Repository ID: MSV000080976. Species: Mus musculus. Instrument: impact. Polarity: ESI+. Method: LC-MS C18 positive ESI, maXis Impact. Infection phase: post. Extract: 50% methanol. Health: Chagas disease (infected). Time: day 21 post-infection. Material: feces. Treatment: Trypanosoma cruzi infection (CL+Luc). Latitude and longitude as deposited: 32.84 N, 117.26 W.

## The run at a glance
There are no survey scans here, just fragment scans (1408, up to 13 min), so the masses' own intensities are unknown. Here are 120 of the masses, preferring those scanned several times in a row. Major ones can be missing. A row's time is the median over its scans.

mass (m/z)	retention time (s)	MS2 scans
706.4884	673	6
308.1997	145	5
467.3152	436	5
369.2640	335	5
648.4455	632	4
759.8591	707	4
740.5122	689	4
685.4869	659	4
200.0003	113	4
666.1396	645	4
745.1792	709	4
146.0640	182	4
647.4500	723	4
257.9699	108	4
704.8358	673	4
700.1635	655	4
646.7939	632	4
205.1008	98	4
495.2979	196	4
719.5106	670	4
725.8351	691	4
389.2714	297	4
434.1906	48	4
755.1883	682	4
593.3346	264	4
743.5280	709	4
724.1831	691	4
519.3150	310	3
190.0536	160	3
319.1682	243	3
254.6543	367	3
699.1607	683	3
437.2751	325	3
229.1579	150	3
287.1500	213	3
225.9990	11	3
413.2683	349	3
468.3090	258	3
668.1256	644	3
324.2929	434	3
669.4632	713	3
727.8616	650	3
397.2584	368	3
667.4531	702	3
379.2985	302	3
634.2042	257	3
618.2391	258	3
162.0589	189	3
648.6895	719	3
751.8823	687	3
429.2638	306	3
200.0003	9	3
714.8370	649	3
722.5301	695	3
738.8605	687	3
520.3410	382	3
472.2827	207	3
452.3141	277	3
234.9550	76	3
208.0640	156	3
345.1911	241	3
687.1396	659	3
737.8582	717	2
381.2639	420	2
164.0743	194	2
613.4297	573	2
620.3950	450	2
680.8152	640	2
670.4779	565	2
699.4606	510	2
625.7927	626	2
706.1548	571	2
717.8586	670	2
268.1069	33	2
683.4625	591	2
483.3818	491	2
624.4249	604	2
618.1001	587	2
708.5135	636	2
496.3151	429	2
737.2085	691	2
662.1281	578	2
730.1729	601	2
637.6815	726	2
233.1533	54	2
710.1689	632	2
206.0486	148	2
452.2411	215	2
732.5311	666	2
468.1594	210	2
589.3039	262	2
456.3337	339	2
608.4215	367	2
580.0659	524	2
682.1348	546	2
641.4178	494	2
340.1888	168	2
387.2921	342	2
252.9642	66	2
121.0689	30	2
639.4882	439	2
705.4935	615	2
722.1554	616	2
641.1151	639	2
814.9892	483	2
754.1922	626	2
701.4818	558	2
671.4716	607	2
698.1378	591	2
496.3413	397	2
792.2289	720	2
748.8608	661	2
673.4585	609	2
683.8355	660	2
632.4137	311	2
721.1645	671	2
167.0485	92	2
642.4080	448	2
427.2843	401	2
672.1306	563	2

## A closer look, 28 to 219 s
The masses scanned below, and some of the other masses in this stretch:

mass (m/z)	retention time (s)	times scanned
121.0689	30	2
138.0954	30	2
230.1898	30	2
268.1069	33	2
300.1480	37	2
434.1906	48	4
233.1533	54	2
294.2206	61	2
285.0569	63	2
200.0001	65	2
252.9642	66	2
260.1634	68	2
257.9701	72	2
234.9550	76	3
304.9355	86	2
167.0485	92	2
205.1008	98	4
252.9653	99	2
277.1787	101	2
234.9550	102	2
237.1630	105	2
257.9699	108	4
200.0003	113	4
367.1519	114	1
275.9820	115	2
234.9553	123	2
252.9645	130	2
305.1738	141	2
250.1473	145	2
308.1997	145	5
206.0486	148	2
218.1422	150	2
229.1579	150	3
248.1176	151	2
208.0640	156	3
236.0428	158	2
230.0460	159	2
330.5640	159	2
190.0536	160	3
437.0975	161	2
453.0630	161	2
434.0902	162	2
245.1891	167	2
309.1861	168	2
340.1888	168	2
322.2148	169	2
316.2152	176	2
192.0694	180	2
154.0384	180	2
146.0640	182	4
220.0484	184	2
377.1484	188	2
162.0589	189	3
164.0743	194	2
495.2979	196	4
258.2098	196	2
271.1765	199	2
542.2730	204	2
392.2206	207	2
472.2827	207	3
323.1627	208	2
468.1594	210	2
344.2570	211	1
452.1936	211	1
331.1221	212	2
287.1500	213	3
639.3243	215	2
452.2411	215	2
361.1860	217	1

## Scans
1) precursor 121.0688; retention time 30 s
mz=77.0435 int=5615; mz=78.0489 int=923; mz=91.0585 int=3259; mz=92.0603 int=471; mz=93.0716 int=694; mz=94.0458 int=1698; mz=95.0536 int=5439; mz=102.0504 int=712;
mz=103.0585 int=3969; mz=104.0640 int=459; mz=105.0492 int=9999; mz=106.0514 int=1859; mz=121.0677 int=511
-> Tentative composition C5H13OS+. This scan alone may not settle the call.

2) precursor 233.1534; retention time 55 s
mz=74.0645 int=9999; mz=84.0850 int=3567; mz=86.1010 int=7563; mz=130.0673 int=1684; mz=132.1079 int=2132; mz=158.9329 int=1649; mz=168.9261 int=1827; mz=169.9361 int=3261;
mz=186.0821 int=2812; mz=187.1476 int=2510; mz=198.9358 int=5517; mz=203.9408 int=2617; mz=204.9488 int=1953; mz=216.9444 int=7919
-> Neutral losses: CH2O2 to 187.1476.

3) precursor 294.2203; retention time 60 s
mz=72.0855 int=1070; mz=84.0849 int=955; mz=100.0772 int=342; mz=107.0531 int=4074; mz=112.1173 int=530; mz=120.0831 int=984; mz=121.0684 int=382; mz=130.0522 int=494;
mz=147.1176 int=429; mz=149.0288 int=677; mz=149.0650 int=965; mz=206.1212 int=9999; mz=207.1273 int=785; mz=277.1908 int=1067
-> Tentative composition C16H28N3O2+. Some main peaks are unassigned, so the spectrum may be mixed.

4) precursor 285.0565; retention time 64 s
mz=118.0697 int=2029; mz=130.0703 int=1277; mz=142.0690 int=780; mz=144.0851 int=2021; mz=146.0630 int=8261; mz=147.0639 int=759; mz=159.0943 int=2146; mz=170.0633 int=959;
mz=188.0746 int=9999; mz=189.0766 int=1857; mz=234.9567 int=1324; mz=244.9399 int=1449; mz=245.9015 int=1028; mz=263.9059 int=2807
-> Ion formula C11H13N2O5S+; adduct and structure open. Some main peaks are unassigned, so the spectrum may be mixed.

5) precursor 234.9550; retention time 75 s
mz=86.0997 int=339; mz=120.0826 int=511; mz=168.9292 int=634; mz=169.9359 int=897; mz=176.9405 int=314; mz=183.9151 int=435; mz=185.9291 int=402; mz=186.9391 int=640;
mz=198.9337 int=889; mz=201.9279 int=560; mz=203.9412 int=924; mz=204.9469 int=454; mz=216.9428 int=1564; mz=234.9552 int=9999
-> Likely inorganic or metal-containing ion. Estimated probability 0.80.

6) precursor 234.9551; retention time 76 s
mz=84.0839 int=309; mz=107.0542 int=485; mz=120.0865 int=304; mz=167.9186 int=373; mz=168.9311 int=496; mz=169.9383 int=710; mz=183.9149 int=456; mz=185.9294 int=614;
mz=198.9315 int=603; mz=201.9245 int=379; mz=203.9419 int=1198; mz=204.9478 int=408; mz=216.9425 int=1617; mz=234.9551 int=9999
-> Likely inorganic or metal-containing ion. Estimated probability 0.80.

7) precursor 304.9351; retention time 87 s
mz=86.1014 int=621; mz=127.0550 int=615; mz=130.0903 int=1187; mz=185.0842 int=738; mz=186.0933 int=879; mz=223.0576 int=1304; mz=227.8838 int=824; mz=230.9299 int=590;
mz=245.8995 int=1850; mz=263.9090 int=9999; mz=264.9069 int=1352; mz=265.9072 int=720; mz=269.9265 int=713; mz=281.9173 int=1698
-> Likely inorganic or metal-containing ion. Estimated probability 0.80.

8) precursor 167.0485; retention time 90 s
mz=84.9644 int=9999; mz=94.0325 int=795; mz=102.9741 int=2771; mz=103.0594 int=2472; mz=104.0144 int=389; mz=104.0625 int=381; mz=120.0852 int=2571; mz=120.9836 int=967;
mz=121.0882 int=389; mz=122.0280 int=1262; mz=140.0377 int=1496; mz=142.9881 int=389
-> Neutral losses: HCN to 140.0377, CH3NO to 122.0280.

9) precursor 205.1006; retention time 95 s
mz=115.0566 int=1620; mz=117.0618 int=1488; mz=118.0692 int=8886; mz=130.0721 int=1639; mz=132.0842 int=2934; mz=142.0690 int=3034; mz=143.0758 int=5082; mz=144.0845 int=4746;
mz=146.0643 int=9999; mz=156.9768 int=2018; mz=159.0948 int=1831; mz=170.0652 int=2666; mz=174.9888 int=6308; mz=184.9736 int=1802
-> Likely formula C11H12N2O2 ([M+H]+, ion C11H13N2O2+). Some main peaks are unassigned, so the spectrum may be mixed.

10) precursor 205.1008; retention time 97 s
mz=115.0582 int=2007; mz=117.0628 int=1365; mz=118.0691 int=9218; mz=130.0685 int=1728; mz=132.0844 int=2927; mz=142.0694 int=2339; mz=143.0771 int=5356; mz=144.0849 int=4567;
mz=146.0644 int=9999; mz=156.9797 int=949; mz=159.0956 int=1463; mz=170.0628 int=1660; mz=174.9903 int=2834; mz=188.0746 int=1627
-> Likely formula C11H12N2O2 ([M+H]+, ion C11H13N2O2+). Some main peaks are unassigned, so the spectrum may be mixed.

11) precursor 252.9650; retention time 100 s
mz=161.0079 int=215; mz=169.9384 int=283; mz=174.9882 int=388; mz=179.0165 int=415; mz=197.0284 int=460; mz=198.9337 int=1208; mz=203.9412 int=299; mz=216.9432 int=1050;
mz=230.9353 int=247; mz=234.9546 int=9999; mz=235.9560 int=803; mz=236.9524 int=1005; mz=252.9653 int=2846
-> Likely inorganic or metal-containing ion. Estimated probability 0.80.

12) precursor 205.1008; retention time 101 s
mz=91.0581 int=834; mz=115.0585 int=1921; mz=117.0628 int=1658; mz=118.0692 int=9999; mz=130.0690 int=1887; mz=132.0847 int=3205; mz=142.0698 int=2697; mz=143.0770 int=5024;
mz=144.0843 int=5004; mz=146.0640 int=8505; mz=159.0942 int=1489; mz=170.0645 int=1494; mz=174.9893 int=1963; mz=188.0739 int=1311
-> Likely formula C11H12N2O2 ([M+H]+, ion C11H13N2O2+). Some main peaks are unassigned, so the spectrum may be mixed.

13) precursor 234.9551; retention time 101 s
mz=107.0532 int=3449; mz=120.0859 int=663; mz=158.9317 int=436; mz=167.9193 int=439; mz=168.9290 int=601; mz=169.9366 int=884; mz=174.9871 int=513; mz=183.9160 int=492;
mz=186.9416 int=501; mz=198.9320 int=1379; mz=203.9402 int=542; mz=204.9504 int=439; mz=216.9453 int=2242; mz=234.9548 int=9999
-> Likely inorganic or metal-containing ion. Estimated probability 0.80.

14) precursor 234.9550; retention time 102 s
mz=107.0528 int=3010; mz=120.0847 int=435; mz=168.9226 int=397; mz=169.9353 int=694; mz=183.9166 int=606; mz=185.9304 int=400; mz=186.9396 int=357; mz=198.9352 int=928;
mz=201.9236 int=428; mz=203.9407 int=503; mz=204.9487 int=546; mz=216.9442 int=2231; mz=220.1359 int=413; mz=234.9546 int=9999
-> Likely inorganic or metal-containing ion. Estimated probability 0.80.

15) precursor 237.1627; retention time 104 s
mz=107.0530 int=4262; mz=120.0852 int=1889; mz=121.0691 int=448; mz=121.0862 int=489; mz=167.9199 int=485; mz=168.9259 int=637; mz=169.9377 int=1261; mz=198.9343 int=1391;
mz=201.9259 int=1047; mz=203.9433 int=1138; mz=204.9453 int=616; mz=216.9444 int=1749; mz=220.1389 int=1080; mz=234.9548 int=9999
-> Tentative composition C13H21N2O2+. The call may need more than this one scan. Some main peaks are unassigned, so the spectrum may be mixed.

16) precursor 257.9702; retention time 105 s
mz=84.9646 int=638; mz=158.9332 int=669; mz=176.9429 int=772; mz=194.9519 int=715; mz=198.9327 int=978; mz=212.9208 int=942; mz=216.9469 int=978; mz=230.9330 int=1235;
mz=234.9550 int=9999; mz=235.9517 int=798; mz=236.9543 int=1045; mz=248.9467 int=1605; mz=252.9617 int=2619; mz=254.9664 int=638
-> Likely inorganic or metal-containing ion. Estimated probability 0.80.

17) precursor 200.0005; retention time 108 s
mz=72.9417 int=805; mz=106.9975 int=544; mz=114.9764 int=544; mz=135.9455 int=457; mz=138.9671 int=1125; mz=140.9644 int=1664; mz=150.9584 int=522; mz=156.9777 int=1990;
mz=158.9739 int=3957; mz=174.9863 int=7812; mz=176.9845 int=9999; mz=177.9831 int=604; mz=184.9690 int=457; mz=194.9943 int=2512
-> Likely inorganic or metal-containing ion. Estimated probability 0.80.

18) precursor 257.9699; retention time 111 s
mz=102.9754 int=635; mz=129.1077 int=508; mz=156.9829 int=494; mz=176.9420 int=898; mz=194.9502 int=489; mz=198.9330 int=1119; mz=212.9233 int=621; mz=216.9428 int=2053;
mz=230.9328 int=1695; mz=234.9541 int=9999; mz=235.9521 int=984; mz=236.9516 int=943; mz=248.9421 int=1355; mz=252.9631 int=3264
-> Likely inorganic or metal-containing ion. Estimated probability 0.80.

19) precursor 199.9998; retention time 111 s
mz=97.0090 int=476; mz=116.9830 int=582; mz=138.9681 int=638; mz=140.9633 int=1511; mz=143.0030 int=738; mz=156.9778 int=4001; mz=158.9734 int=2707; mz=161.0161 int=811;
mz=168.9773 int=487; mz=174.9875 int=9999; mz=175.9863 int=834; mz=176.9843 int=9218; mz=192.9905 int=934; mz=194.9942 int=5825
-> Likely inorganic or metal-containing ion. Estimated probability 0.80.

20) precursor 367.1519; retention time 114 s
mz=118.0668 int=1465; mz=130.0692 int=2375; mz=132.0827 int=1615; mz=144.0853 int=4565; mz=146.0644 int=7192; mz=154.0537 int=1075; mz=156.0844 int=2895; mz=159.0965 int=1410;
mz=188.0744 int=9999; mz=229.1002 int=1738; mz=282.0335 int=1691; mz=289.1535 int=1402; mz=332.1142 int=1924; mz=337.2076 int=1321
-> Tentative composition C17H23N2O7+. The call may need more than this one scan. Some main peaks are unassigned, so the spectrum may be mixed.

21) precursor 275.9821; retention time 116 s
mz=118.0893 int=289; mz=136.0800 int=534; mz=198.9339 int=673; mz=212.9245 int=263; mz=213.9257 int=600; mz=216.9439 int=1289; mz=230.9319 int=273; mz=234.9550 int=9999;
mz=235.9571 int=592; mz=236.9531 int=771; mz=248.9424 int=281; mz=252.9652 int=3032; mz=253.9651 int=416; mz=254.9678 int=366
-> Likely inorganic or metal-containing ion. Estimated probability 0.80.

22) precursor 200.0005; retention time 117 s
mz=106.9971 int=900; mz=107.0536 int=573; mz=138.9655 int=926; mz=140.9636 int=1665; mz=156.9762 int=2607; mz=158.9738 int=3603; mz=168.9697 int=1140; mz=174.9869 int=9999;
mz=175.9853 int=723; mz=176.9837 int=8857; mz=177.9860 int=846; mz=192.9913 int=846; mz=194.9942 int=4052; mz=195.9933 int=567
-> Likely inorganic or metal-containing ion. Estimated probability 0.80.

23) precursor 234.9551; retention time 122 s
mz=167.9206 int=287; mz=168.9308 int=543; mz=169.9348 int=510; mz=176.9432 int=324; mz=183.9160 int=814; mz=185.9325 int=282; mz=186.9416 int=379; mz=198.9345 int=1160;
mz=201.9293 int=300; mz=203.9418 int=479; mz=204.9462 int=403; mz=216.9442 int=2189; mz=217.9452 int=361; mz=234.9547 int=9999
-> Likely inorganic or metal-containing ion. Estimated probability 0.80.

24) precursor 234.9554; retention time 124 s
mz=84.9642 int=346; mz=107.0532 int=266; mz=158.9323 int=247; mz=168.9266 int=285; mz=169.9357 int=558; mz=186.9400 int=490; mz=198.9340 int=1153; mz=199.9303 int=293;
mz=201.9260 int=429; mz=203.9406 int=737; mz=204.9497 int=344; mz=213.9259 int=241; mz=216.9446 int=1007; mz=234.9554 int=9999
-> Likely inorganic or metal-containing ion. Estimated probability 0.80.

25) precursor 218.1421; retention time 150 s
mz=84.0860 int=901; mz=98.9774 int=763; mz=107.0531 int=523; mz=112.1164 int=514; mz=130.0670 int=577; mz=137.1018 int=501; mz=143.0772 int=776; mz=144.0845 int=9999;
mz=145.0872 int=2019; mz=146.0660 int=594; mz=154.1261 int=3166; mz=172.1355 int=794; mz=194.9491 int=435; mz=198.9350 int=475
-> Neutral losses: CH2O2 + H2O to 154.1261.

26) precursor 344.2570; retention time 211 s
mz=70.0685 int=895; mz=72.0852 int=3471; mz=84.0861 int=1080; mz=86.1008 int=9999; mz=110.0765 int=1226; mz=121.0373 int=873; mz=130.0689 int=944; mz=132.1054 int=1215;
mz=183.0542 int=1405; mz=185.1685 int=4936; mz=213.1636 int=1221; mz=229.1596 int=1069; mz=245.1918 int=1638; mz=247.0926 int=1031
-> Likely formula C17H33N3O4 ([M+H]+, ion C17H34N3O4+). Some main peaks are unassigned, so the spectrum may be mixed.

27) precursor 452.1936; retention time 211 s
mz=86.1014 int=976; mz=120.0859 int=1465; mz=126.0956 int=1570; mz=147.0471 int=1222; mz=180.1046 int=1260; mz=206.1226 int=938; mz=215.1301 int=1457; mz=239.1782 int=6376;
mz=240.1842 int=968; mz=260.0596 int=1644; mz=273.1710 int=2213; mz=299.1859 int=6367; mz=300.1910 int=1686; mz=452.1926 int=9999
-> No annotation.

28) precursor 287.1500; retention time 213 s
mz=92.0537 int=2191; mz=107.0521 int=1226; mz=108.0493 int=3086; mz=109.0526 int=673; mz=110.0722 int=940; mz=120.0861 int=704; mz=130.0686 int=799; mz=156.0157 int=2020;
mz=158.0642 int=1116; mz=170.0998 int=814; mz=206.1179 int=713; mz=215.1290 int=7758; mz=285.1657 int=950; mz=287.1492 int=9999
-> Tentative composition C12H24NaO6+. This scan alone may not settle the call.

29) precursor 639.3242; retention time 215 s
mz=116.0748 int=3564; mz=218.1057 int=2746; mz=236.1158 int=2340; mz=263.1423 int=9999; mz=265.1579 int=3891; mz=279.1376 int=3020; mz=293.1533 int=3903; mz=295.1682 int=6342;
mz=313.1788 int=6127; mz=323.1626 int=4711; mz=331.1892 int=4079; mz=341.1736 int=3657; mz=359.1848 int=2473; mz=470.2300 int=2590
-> Tentative composition C30H47N4O11+. Estimated probability 0.64.
Fragment ions: 218.1057 = C12H14N2O2+•; 236.1158 = C9H18NO6+; 263.1423 = C14H19N2O3+; 265.1579 = C14H21N2O3+; 279.1376 = C14H19N2O4+; 293.1533 = C15H21N2O4+; 295.1682 = C15H23N2O4+; 313.1788 = C15H25N2O5+; 323.1626 = C16H23N2O5+; 331.1892 = C15H27N2O6+; 341.1736 = C16H25N2O6+; 359.1848 = C16H27N2O7+; 470.2300 = C22H34N2O9+•
Structure candidates for C30H46N4O11 [M+H]+, most likely first: CC(C)CC(NC(=O)C(NCC(=O)C(O)C(O)C(O)CO)C(C)O)C(=O)NC(Cc1ccccc1)C(=O)N1CCCC1C(=O)O (in silico) (0.14); other (0.86)

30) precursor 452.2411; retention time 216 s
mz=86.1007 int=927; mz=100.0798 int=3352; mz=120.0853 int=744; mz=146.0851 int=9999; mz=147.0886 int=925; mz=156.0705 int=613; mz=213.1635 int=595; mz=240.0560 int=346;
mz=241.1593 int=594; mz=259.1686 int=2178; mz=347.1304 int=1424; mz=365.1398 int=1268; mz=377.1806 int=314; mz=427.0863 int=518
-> Likely formula C22H33N3O7 ([M+H]+, ion C22H34N3O7+). Estimated probability 0.84. Likely class: Carboxylic acids and derivatives. This scan alone may not settle the call.
Fragment ions: 146.0851 = C9H10N2+•; 259.1686 = C12H23N2O4+; 365.1398 = C17H21N2O7+ (loss of C5H13N)

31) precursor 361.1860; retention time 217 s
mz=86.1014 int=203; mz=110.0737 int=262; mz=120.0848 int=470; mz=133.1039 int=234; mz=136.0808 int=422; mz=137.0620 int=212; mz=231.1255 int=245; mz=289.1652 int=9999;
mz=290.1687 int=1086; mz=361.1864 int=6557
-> Tentative composition C13H25N6O6+. The call may need more than this one scan. Estimated probability 0.68.
Fragment ions: 289.1652 = C10H21N6O4+ (loss of C3H4O2); 361.1864 = precursor

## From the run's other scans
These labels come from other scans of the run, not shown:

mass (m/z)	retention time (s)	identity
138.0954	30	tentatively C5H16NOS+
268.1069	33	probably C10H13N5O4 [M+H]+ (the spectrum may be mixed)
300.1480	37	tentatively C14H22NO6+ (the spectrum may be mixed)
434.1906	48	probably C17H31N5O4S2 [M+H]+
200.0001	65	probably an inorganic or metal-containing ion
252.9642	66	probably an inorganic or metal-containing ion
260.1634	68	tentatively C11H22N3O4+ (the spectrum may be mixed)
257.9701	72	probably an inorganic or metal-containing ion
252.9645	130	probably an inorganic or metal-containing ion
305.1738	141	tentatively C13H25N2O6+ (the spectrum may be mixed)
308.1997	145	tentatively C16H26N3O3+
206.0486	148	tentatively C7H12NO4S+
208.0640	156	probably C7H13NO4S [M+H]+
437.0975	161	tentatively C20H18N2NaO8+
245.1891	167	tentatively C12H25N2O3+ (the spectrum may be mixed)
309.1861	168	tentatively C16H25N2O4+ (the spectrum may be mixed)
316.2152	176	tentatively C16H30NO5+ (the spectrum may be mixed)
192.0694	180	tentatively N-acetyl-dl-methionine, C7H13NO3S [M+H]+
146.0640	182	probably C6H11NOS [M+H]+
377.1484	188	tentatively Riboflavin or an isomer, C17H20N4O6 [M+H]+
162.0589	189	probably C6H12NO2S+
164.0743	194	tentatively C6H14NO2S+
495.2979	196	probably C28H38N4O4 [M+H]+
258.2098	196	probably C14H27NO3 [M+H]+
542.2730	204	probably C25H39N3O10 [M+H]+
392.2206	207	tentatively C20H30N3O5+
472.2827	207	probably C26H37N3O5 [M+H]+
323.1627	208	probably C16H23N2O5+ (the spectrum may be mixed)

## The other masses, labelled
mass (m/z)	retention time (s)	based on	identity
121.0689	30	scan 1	tentatively C5H13OS+
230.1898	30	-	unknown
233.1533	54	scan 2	unknown
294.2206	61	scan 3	tentatively C16H28N3O2+ (the spectrum may be mixed)
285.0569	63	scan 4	probably C11H13N2O5S+ (the spectrum may be mixed)
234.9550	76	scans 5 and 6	probably an inorganic or metal-containing ion
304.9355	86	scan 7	probably an inorganic or metal-containing ion
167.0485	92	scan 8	unknown
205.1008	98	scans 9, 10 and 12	probably C11H12N2O2 [M+H]+ (the spectrum may be mixed)
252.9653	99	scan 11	probably an inorganic or metal-containing ion
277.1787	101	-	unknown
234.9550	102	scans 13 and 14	probably an inorganic or metal-containing ion
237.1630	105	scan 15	tentatively C13H21N2O2+ (the spectrum may be mixed)
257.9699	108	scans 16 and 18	probably an inorganic or metal-containing ion
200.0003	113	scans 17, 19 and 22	probably an inorganic or metal-containing ion
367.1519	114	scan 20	tentatively C17H23N2O7+ (the spectrum may be mixed)
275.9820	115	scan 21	probably an inorganic or metal-containing ion
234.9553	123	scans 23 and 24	probably an inorganic or metal-containing ion
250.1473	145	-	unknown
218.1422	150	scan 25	unknown
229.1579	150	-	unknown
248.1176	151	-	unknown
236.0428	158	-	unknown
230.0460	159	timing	probably [M+Na]+ of the molecule that gives 208.0640 (C7H13NO4S)
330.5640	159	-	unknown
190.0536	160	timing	probably [M+H-H2O]+ of the molecule that gives 208.0640 (C7H13NO4S)
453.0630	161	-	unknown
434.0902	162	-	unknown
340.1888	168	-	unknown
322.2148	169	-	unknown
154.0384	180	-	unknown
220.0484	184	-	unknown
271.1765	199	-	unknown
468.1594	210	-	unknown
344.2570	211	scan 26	probably C17H33N3O4 [M+H]+ (the spectrum may be mixed)
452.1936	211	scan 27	unknown
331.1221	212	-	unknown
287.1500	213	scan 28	tentatively C12H24NaO6+, in a PEG-type series, so probably a contaminant
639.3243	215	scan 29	tentatively C30H47N4O11+
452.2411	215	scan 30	probably C22H33N3O7 [M+H]+
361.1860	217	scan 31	tentatively C13H25N6O6+

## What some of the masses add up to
- At 156 s, 3 masses probably come from one molecule, C7H13NO4S: 208.0640 [M+H]+, 230.0460 [M+Na]+ and 190.0536 [M+H-H2O]+.